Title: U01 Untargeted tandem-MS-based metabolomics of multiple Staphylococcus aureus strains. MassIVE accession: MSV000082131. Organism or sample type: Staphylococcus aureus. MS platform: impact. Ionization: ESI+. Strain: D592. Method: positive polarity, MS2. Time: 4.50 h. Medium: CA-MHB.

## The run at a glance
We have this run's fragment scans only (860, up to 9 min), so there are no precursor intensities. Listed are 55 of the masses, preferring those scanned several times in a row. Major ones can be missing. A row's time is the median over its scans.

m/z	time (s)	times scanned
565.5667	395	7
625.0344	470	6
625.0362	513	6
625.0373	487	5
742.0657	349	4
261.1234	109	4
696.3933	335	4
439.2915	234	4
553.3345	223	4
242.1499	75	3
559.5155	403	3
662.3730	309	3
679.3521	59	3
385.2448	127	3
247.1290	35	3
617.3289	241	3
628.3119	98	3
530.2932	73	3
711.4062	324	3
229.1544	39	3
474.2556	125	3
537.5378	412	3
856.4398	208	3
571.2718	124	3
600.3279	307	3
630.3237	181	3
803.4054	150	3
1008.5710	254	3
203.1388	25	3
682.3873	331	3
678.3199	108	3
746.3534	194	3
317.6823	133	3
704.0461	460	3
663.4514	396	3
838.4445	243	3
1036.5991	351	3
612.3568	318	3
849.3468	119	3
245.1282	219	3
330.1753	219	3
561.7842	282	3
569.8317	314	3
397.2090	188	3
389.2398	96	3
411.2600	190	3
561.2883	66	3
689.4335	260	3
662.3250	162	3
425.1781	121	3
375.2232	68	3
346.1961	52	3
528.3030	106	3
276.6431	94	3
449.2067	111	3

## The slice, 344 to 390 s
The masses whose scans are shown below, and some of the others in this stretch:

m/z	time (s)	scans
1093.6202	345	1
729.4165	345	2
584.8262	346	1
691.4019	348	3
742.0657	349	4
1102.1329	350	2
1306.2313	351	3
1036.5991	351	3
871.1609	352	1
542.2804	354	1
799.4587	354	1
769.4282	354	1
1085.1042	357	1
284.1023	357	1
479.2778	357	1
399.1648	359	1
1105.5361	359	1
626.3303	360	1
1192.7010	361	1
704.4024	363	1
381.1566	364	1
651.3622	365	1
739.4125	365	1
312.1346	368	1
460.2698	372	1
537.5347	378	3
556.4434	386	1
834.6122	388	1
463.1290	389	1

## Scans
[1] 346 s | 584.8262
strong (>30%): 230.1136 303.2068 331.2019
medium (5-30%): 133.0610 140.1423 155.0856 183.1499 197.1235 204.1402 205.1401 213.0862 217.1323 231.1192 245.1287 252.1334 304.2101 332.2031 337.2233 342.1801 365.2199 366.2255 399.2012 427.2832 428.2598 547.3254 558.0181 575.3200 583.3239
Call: Fragments with one fitting formula: 155.0856 C12H11+, 140.1423 C9H18N+.

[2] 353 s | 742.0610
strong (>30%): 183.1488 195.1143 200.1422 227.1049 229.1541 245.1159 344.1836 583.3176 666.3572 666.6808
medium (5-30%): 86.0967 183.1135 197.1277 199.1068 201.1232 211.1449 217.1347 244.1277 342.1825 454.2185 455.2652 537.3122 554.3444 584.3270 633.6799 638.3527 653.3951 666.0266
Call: Fragments with one fitting formula: 86.0967 C5H12N+.

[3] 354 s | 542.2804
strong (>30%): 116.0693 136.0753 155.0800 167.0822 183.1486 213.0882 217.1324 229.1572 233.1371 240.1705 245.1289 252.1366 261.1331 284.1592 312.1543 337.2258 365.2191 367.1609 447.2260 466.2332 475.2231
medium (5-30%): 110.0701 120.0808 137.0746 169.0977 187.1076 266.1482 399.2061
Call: Fragments with one fitting formula: 120.0808 C8H10N+, 116.0693 C5H10NO2+.

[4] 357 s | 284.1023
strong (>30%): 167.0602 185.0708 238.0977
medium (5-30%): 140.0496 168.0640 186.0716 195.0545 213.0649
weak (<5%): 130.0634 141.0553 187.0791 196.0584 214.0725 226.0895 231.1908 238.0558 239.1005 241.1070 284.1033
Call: Tentatively 2-(9H-pyrido[3,4-b]indole-3-carbonylamino)propanoic acid, CC(NC(=O)c1cc2c(cn1)[nH]c1ccccc12)C(=O)O (C15H13N3O3, [M+H]+). Likely class: Indoles and derivatives.
Peak formulas, by exact mass: 140.0496 C10H6N+ | 167.0602 C11H7N2+ | 185.0708 C11H9N2O+ (loss of C4H5NO2) | 195.0545 C12H7N2O+ (loss of C3H7NO2) | 213.0649 C12H9N2O2+ (loss of C3H5NO) | 238.0977 C14H12N3O+ (loss of CH2O2) | 284.1033 precursor
Ranked candidates for C15H13N3O3 [M+H]+: 2-(9H-pyrido[3,4-b]indole-3-carbonylamino)propanoic acid, CC(NC(=O)c1cc2c(cn1)[nH]c1ccccc12)C(=O)O: 0.51 | CC(NC(=O)c1nccc2c1[nH]c1ccccc12)C(=O)O (in silico): 0.08 | not listed: 0.41

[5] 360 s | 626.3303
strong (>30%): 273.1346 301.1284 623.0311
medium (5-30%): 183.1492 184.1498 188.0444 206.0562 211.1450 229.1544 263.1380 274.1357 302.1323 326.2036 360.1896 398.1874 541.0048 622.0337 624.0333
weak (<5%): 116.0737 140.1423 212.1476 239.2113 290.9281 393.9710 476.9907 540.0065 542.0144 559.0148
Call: C31H44N7O7+; most likely C31H43N7O7 as [M+H]+. No structure assigned.
Peak formulas, by exact mass: 183.1492 C10H19N2O+ | 188.0444 C9H6N3O2+ | 211.1450 C16H19+ | 229.1544 C11H21N2O3+ | 263.1380 C14H19N2O3+

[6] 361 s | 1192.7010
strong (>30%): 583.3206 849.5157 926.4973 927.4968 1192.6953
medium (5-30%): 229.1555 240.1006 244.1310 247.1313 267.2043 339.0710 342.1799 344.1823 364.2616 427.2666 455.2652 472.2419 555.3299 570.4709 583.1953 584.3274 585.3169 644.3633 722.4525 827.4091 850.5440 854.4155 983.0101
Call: Tentative composition C60H94N11O14+.
Peak formulas, by exact mass: 240.1006 C15H14NO2+ | 244.1310 C15H18NO2+ | 247.1313 C15H19O3+ | 1192.6953 precursor

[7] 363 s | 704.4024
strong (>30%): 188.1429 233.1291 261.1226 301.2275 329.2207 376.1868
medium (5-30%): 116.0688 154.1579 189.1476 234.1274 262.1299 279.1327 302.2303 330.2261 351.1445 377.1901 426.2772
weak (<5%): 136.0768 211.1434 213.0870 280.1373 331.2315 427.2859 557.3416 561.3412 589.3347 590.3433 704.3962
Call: C39H54N5O7+; most likely C39H53N5O7 as [M+H]+. No structure assigned. Likely class: Carboxylic acids and derivatives.
Peak formulas, by exact mass: 116.0688 C5H10NO2+ | 154.1579 C10H20N+ | 188.1429 C13H18N+ | 211.1434 C11H19N2O2+ | 233.1291 C18H17+ | 234.1274 C17H16N+ | 261.1226 C14H17N2O3+ | 279.1327 C14H19N2O4+ | 301.2275 C19H29N2O+ | 329.2207 C20H29N2O2+ | 426.2772 C30H36NO+ | 704.3962 precursor

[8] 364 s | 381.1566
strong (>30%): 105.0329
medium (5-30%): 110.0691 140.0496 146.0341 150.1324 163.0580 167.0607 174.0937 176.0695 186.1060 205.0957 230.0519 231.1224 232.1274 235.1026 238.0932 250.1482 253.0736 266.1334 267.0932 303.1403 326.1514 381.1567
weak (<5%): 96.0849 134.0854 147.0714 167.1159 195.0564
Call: Tentative composition C20H21N4O4+. This ion alone may not settle the call.
Peak formulas, by exact mass: 105.0329 C7H5O+ | 110.0691 C5H8N3+ | 140.0496 C10H6N+ | 146.0341 C7H4N3O+ | 167.1159 C9H15N2O+ | 176.0695 C10H10NO2+ | 205.0957 C11H13N2O2+ | 231.1224 C12H15N4O+ | 381.1567 precursor

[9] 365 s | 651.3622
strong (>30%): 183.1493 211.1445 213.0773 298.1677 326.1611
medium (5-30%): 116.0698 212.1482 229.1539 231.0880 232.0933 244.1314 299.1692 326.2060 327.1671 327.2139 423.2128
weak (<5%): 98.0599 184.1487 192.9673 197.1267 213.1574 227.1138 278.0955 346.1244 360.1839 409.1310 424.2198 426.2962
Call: Tentative composition C38H47N6O4+. This ion alone may not settle the call.
Peak formulas, by exact mass: 116.0698 C5H10NO2+ | 183.1493 C10H19N2O+ | 197.1267 C10H17N2O2+ | 229.1539 C11H21N2O3+ | 244.1314 C15H18NO2+ | 326.2060 C16H28N3O4+ | 424.2198 C24H30N3O4+

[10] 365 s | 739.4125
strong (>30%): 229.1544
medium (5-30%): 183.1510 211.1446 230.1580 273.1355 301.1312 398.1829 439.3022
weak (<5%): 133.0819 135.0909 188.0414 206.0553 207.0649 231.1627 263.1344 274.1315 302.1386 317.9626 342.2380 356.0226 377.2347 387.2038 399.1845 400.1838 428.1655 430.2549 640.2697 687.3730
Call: C37H55N8O8+; most likely C37H54N8O8 as [M+H]+. No structure assigned.
Peak formulas, by exact mass: 206.0553 C9H8N3O3+ | 229.1544 C11H21N2O3+ | 273.1355 C19H17N2+

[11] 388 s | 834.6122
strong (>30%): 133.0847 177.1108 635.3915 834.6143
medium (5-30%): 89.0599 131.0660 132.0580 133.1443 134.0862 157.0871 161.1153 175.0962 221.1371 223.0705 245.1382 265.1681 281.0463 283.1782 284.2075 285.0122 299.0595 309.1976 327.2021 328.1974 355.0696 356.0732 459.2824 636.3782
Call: Fragments with one fitting formula: 133.1443 C5H17N4+, 89.0599 C4H9O2+.

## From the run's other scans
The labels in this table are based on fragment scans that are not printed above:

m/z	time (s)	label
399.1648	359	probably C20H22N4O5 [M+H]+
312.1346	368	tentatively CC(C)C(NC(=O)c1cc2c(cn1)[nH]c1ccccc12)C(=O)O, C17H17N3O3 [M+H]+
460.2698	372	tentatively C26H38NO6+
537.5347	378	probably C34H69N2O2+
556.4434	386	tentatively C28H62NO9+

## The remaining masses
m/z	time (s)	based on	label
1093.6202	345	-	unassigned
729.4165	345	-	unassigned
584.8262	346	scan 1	unassigned
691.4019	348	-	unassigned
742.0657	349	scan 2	unassigned
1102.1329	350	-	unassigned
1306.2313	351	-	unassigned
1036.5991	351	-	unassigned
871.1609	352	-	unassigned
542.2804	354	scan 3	unassigned
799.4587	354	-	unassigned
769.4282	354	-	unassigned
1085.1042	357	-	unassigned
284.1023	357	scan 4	tentatively 2-(9H-pyrido[3,4-b]indole-3-carbonylamino)propanoic acid, C15H13N3O3 [M+H]+
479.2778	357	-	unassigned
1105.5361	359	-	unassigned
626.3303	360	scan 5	probably C31H43N7O7 [M+H]+
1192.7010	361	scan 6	tentatively C60H94N11O14+
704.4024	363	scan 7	probably C39H53N5O7 [M+H]+
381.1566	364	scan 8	tentatively C20H21N4O4+
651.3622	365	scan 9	tentatively C38H47N6O4+
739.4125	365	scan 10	probably C37H54N8O8 [M+H]+
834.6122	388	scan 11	unassigned
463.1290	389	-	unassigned